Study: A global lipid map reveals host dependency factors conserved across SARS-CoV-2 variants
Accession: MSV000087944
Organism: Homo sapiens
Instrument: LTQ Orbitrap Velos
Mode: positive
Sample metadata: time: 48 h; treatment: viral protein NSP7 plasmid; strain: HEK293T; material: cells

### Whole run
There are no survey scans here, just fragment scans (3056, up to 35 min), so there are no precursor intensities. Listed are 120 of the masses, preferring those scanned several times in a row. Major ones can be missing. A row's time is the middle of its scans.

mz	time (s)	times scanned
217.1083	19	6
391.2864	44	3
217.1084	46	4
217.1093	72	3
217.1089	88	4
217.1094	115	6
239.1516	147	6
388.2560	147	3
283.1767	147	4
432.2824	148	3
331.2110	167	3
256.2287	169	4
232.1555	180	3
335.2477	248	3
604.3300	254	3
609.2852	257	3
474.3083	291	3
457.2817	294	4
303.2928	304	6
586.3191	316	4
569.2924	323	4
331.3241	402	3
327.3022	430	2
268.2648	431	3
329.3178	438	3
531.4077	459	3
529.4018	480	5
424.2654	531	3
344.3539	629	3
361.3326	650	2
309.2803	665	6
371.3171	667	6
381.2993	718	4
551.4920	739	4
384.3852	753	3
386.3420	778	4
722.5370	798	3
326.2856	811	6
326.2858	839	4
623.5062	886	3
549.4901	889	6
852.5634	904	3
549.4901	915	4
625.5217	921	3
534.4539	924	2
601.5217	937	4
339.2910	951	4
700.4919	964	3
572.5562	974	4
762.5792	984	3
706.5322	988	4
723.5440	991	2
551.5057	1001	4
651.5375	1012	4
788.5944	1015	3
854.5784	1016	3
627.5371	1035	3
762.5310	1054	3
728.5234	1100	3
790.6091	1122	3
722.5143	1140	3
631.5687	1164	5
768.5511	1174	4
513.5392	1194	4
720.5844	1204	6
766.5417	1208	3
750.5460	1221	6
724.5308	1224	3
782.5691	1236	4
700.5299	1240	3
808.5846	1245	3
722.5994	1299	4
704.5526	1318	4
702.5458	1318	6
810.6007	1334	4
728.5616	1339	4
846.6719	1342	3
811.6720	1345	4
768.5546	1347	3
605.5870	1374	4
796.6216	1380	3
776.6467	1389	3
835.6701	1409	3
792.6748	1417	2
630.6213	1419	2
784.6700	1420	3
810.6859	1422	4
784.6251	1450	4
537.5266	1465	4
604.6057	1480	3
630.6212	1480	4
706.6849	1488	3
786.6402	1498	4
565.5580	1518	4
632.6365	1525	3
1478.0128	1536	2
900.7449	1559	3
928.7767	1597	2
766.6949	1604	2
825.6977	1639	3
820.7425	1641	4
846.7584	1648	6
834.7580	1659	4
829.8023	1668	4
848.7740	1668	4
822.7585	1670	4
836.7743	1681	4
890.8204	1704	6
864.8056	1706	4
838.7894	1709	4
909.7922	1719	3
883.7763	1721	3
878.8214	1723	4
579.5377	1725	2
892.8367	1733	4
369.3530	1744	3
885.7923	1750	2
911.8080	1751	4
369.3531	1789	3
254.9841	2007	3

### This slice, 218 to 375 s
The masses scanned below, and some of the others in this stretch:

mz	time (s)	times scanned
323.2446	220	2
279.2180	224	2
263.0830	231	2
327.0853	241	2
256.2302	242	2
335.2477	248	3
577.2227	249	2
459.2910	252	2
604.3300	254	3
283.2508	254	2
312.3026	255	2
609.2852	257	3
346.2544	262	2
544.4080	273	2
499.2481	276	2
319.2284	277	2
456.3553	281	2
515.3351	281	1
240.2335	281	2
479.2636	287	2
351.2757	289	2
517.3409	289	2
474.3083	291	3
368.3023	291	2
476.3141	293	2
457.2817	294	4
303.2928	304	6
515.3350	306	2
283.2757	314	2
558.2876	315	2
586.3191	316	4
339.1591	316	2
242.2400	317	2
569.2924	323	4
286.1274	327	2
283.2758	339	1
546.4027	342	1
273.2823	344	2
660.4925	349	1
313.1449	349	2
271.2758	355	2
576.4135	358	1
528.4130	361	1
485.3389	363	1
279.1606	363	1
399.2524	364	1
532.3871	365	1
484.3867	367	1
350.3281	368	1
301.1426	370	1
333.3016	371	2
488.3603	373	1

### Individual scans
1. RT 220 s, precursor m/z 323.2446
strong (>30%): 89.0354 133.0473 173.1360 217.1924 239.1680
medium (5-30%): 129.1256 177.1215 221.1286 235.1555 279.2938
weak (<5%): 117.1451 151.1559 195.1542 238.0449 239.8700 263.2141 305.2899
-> Composition C16H35O6+; not identified further. A better scan would help confirm this. Some main peaks are unassigned, so the spectrum may be mixed.

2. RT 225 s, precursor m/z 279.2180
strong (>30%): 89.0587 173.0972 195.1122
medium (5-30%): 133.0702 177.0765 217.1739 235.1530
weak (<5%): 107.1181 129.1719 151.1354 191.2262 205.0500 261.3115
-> Composition C14H31O5+; not identified further. A better scan would help confirm this. Some main peaks are unassigned, so the spectrum may be mixed.

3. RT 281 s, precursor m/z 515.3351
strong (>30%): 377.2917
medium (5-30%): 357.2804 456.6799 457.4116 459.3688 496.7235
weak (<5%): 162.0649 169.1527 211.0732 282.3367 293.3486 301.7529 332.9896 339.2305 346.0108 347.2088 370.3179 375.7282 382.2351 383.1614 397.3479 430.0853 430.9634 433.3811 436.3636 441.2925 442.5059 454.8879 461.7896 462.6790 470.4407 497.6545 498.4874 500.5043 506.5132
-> Composition C26H47N2O8+; not identified further. Another ion of the same compound would help confirm this. (p = 0.94).
Peak assignments:
- 377.2917 = C20H41O6+
- 357.2804 = C24H37O2+

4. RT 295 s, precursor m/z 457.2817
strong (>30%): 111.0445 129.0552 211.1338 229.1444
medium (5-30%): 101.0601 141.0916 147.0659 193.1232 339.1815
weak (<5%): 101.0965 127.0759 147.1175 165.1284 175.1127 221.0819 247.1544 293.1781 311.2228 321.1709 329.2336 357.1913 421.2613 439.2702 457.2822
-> Best ion formula, uncertain: C24H41O8+. (p = 0.82).
Peak assignments:
- 457.2822 = C24H41O8+ (precursor)
- 439.2702 = C24H39O7+ (H2O lost)
- 339.1815 = C18H27O6+
- 229.1444 = C12H21O4+
- 211.1338 = C12H19O3+
- 193.1232 = C12H17O2+
- 175.1127 = C12H15O+
- 147.1175 = C11H15+
- 147.0659 = C6H11O4+
- 141.0916 = C8H13O2+
- 129.0552 = C6H9O3+
- 111.0445 = C6H7O2+
- 101.0965 = C6H13O+
- 101.0601 = C5H9O2+

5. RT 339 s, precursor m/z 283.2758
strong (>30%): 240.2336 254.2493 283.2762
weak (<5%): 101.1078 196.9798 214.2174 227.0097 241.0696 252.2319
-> Ion C17H35N2O+, likely [M+H]+ of C17H34N2O; structure open. (p = 0.88).
Peak assignments:
- 283.2762 = C17H35N2O+ (precursor)
- 254.2493 = C16H32NO+ (CH3N lost)
- 240.2336 = C15H30NO+ (C2H5N lost)
- 101.1078 = C5H13N2+
Structure candidates for C17H34N2O [M+H]+, most likely first:
- 10% 1-(1,4-diazepan-1-yl)dodecan-1-one, CCCCCCCCCCCC(=O)N1CCCNCC1
- 4% N-methyl-N-pyrrolidin-3-yldodecanamide, CCCCCCCCCCCC(=O)N(C)C1CCNC1
- 86% none of these

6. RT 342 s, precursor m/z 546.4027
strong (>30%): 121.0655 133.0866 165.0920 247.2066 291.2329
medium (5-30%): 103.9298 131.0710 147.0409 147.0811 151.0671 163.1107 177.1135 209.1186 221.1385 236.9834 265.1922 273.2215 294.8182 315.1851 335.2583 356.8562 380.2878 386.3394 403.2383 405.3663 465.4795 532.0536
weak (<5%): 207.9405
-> Tentatively CCCCCCCCCc1ccc(OCCOCCOCCOCCOCCOCCOCCO)cc1 or a related isomer (C29H52O8, [M+NH4]+). (p = 0.51).
Peak assignments:
- 291.2329 = C19H31O2+
- 247.2066 = C17H27O+
- 209.1186 = C12H17O3+
- 165.0920 = C10H13O2+
- 147.0811 = C10H11O+
- 131.0710 = C6H11O3+
- 121.0655 = C8H9O+
Structure candidates for C29H52O8 [M+NH4]+, most likely first:
- 21% CCCCCCCCCc1ccc(OCCOCCOCCOCCOCCOCCOCCO)cc1
- 17% CCCCCCC(C)(C)c1ccc(OCCOCCOCCOCCOCCOCCOCCO)cc1
- 62% none of these

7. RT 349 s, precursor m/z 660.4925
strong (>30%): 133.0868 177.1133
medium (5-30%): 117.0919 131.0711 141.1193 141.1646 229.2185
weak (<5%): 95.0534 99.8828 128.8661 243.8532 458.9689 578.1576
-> Tentatively CCCCCCCCCCOCCOCCOCCOCCOCCOCCOCCOCCOCCOCCOCCO or a related isomer (C32H66O12, [M+NH4]+). (p = 0.65). Class: Organooxygen compounds.
Peak assignments:
- 177.1133 = C8H17O4+
- 141.1646 = C10H21+
- 133.0868 = C6H13O3+
- 131.0711 = C6H11O3+
- 117.0919 = C6H13O2+

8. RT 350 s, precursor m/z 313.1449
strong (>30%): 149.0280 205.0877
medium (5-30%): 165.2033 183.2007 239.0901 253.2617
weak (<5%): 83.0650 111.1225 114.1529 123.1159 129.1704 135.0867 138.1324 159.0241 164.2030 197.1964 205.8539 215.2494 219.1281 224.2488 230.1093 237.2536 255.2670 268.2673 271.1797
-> Tentatively Benzyl butyl phthalate, CCCCOC(=O)c1ccccc1C(=O)OCc1ccccc1 or a related isomer (C19H20O4, [M+H]+). (p = 0.58). Class: Benzene and substituted derivatives.
Peak assignments:
- 205.0877 = C12H13O3+

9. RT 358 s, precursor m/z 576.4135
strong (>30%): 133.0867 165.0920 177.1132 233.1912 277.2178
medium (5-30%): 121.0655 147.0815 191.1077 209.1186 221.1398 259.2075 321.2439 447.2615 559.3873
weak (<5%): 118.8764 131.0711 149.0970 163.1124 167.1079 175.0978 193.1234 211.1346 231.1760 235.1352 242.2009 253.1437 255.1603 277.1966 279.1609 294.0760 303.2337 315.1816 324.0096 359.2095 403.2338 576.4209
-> Tentatively Anapoe-X-114, CC(C)(C)CC(C)(C)c1ccc(OCCOCCOCCOCCOCCOCCOCCOCCO)cc1 (C30H54O9, [M+NH4]+). (p = 0.61). Class: Benzene and substituted derivatives.
Peak assignments:
- 559.3873 = C30H55O9+ (NH3 lost)
- 447.2615 = C22H39O9+
- 277.2178 = C18H29O2+
- 259.2075 = C18H27O+
- 233.1912 = C16H25O+
- 221.1398 = C10H21O5+
- 209.1186 = C12H17O3+
- 191.1077 = C12H15O2+
- 177.1132 = C8H17O4+
- 165.0920 = C10H13O2+
- 147.0815 = C10H11O+
- 133.0867 = C6H13O3+
- 131.0711 = C6H11O3+
- 121.0655 = C8H9O+
Structure candidates for C30H54O9 [M+NH4]+, most likely first:
- 61% Anapoe-X-114, CC(C)(C)CC(C)(C)c1ccc(OCCOCCOCCOCCOCCOCCOCCOCCO)cc1
- 39% none of these

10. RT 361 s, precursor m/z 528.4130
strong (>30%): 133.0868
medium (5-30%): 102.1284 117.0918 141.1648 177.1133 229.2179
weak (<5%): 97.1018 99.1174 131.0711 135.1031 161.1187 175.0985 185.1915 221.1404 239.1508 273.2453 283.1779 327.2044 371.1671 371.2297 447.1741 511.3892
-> Tentatively CCCCCCCCCCOCCOCCOCCOCCOCCOCCOCCOCCO or a related isomer (C26H54O9, [M+NH4]+). (p = 0.53). Class: Organooxygen compounds.
Peak assignments:
- 229.2179 = C14H29O2+
- 185.1915 = C12H25O+
- 177.1133 = C8H17O4+
- 141.1648 = C10H21+
- 133.0868 = C6H13O3+
- 117.0918 = C6H13O2+

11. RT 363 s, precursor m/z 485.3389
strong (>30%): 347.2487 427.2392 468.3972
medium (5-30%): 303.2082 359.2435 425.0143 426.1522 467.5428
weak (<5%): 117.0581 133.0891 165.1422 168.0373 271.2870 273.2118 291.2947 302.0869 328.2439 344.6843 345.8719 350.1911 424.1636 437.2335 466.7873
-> Best ion formula, uncertain: C29H45N2O4+. A better scan would help confirm this. Some main peaks are unassigned, so the spectrum may be mixed.

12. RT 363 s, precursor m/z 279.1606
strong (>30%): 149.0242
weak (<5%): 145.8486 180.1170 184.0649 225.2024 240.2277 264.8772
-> Ion C16H23O4+, likely [M+H]+ of C16H22O4; structure open. (p = 0.74). Class: Benzene and substituted derivatives.
Peak assignments:
- 149.0242 = C8H5O3+
Structure candidates for C16H22O4 [M+H]+, most likely first:
- 29% Diisobutyl phthalate, CC(C)COC(=O)c1ccccc1C(=O)OCC(C)C
- 6% Dibutyl phthalate, CCCCOC(=O)c1ccccc1C(=O)OCCCC
- 5% Octyl hydrogen phthalate, CCCCCCCCOC(=O)c1ccccc1C(=O)O
- 60% none of these

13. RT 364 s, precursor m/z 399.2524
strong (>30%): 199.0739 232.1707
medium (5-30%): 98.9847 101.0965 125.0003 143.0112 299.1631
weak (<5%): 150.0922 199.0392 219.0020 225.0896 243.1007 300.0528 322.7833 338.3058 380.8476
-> Likely Tri(butoxyethyl)phosphate, CCCCOCCOP(=O)(OCCOCCCC)OCCOCCCC (C18H39O7P, [M+H]+). (p = 0.89). Class: Organic phosphoric acids and derivatives.
Peak assignments:
- 299.1631 = C12H28O6P+ from *OP(=O)(OCCOCCCC)OCCOCCCC
- 243.1007 = C8H20O6P+
- 199.0739 = C6H16O5P+
- 143.0112 = C2H8O5P+
- 125.0003 = C2H6O4P+
- 101.0965 = C6H13O+ from *CCOCCCC
- 98.9847 = H4O4P+
Structure candidates for C18H39O7P [M+H]+, most likely first:
- 89% Tri(butoxyethyl)phosphate, CCCCOCCOP(=O)(OCCOCCCC)OCCOCCCC
- 11% none of these

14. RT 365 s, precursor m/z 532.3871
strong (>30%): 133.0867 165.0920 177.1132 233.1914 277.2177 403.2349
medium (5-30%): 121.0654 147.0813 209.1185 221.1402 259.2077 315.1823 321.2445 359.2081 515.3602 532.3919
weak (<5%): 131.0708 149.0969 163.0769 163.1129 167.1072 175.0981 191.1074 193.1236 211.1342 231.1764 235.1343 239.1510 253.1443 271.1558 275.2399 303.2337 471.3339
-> Likely CC(C)(C)CC(C)(C)c1ccc(OCCOCCOCCOCCOCCOCCOCCO)cc1 (C28H50O8, [M+NH4]+). (p = 0.74). Class: Benzene and substituted derivatives.
Peak assignments:
- 532.3919 = C28H54NO8+ (precursor)
- 515.3602 = C28H51O8+ (NH3 lost)
- 403.2349 = C20H35O8+ from *c1ccc(OCCOCCOCCOCCOCCOCCOCCO)cc1
- 359.2081 = C18H31O7+
- 315.1823 = C16H27O6+
- 277.2177 = C18H29O2+ from *CCOCCOc1ccc(C(C)(C)CC(C)(C)C)cc1
- 259.2077 = C18H27O+
- 233.1914 = C16H25O+ from *CCOc1ccc(C(C)(C)CC(C)(C)C)cc1
- 209.1185 = C12H17O3+
- 191.1074 = C12H15O2+
- 165.0920 = C10H13O2+
- 147.0813 = C10H11O+
- 121.0654 = C8H9O+
Structure candidates for C28H50O8 [M+NH4]+, most likely first:
- 74% CC(C)(C)CC(C)(C)c1ccc(OCCOCCOCCOCCOCCOCCOCCO)cc1
- 26% none of these

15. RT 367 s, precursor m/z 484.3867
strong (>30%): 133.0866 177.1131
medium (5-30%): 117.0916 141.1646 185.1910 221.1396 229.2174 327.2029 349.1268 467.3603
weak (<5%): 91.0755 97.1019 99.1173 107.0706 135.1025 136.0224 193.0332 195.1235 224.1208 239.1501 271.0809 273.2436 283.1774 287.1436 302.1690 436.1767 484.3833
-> Tentatively CCCCCCCCCCOCCOCCOCCOCCOCCOCCOCCO or a related isomer (C24H50O8, [M+NH4]+). (p = 0.55). Class: Organooxygen compounds.
Peak assignments:
- 484.3833 = C24H54NO8+ (precursor)
- 467.3603 = C24H51O8+ (NH3 lost)
- 327.2029 = C14H31O8+
- 283.1774 = C12H27O7+
- 239.1501 = C10H23O6+
- 229.2174 = C14H29O2+
- 221.1396 = C10H21O5+
- 185.1910 = C12H25O+
- 177.1131 = C8H17O4+
- 141.1646 = C10H21+
- 133.0866 = C6H13O3+
- 117.0916 = C6H13O2+
- 99.1173 = C7H15+

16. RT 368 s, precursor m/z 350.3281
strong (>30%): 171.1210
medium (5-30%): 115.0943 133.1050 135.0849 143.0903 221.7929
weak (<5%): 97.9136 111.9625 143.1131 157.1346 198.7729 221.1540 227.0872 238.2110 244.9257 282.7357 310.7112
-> Best ion formula, uncertain: C19H44NO4+. The call may need more than this one scan. Some main peaks are unassigned, so the spectrum may be mixed.

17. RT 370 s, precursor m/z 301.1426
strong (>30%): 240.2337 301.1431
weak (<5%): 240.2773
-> Best ion formula, uncertain: C16H22NaO4+. A better scan would help confirm this.

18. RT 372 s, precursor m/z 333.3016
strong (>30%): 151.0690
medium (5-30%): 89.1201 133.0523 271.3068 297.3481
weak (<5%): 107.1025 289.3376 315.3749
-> Best ion formula, uncertain: C19H41O4+. A better scan would help confirm this. Some main peaks are unassigned, so the spectrum may be mixed.

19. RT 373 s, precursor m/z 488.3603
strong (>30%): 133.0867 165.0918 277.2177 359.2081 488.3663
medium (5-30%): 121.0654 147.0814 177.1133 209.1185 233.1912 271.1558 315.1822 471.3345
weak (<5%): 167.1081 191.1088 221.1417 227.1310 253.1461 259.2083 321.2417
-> Likely CC(C)(C)CC(C)(C)c1ccc(OCCOCCOCCOCCOCCOCCO)cc1 (C26H46O7, [M+NH4]+). (p = 0.73). Class: Benzene and substituted derivatives.
Peak assignments:
- 488.3663 = C26H50NO7+ (precursor)
- 471.3345 = C26H47O7+ (NH3 lost)
- 359.2081 = C18H31O7+ from *c1ccc(OCCOCCOCCOCCOCCOCCO)cc1
- 315.1822 = C16H27O6+
- 271.1558 = C14H23O5+
- 233.1912 = C16H25O+ from *CCOc1ccc(C(C)(C)CC(C)(C)C)cc1
- 209.1185 = C12H17O3+
- 167.1081 = C10H15O2+
- 165.0918 = C10H13O2+
- 147.0814 = C10H11O+
- 121.0654 = C8H9O+
Structure candidates for C26H46O7 [M+NH4]+, most likely first:
- 73% CC(C)(C)CC(C)(C)c1ccc(OCCOCCOCCOCCOCCOCCO)cc1
- 27% none of these

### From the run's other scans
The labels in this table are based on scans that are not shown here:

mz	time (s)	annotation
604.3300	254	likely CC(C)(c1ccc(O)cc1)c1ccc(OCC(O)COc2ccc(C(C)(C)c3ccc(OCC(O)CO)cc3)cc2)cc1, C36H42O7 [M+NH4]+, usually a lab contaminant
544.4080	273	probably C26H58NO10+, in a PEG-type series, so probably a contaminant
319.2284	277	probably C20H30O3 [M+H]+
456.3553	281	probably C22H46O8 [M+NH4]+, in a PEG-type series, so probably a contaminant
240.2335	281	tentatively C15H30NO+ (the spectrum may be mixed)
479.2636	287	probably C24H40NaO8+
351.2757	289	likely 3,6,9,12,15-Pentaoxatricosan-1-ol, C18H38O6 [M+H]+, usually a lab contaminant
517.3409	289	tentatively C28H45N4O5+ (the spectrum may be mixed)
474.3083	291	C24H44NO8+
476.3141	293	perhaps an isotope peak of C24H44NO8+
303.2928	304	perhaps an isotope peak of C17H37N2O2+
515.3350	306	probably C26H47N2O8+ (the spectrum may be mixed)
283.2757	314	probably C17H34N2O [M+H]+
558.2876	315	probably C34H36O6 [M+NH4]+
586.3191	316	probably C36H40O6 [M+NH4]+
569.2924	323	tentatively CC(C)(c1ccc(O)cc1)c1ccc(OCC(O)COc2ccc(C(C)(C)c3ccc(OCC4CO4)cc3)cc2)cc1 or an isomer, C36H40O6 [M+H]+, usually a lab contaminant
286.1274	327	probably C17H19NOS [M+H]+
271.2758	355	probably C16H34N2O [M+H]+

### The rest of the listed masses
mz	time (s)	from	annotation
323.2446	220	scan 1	probably C16H35O6+ (the spectrum may be mixed)
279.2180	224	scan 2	probably C14H31O5+ (the spectrum may be mixed)
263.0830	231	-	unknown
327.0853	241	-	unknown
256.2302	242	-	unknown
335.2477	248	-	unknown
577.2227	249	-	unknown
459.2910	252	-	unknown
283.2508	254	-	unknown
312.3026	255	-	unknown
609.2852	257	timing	probably [M+Na]+ of the molecule that gives 604.3300 (C36H42O7), usually a lab contaminant
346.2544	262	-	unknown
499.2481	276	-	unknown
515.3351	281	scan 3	probably C26H47N2O8+
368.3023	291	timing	probably [M+NH4]+ of the molecule that gives 351.2757 (likely 3,6,9,12,15-Pentaoxatricosan-1-ol), usually a lab contaminant
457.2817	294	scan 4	tentatively C24H41O8+
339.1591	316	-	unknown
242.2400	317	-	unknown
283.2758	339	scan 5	probably C17H34N2O [M+H]+
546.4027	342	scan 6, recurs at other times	tentatively CCCCCCCCCc1ccc(OCCOCCOCCOCCOCCOCCOCCO)cc1 or an isomer, C29H52O8 [M+NH4]+, usually a lab contaminant (perhaps background, or a peak's tail)
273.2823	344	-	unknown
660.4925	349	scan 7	tentatively CCCCCCCCCCOCCOCCOCCOCCOCCOCCOCCOCCOCCOCCOCCO or an isomer, C32H66O12 [M+NH4]+, usually a lab contaminant
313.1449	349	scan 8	tentatively Benzyl butyl phthalate or an isomer, C19H20O4 [M+H]+, usually a lab contaminant
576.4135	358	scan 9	tentatively Anapoe-X-114, C30H54O9 [M+NH4]+, usually a lab contaminant
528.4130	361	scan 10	tentatively CCCCCCCCCCOCCOCCOCCOCCOCCOCCOCCOCCO or an isomer, C26H54O9 [M+NH4]+, usually a lab contaminant
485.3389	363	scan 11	tentatively C29H45N2O4+ (the spectrum may be mixed)
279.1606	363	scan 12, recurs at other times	probably C16H22O4 [M+H]+ (perhaps background, or a peak's tail)
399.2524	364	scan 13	likely Tri(butoxyethyl)phosphate, C18H39O7P [M+H]+, usually a lab contaminant
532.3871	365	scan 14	likely CC(C)(C)CC(C)(C)c1ccc(OCCOCCOCCOCCOCCOCCOCCO)cc1, C28H50O8 [M+NH4]+, usually a lab contaminant
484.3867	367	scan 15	tentatively CCCCCCCCCCOCCOCCOCCOCCOCCOCCOCCO or an isomer, C24H50O8 [M+NH4]+, usually a lab contaminant
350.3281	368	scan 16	tentatively C19H44NO4+ (the spectrum may be mixed)
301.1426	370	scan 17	tentatively C16H22NaO4+
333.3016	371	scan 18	tentatively C19H41O4+ (the spectrum may be mixed)
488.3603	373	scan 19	likely CC(C)(C)CC(C)(C)c1ccc(OCCOCCOCCOCCOCCOCCO)cc1, C26H46O7 [M+NH4]+, usually a lab contaminant

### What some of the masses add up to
- At 254 s, 2 masses probably come from one molecule, likely CC(C)(c1ccc(O)cc1)c1ccc(OCC(O)COc2ccc(C(C)(C)c3ccc(OCC(O)CO)cc3)cc2)cc1 (C36H42O7), usually a lab contaminant: 604.3300 [M+NH4]+ and 609.2852 [M+Na]+.
- At 289 s, 2 masses probably come from one molecule, likely 3,6,9,12,15-Pentaoxatricosan-1-ol (C18H38O6), usually a lab contaminant: 351.2757 [M+H]+ and 368.3023 [M+NH4]+.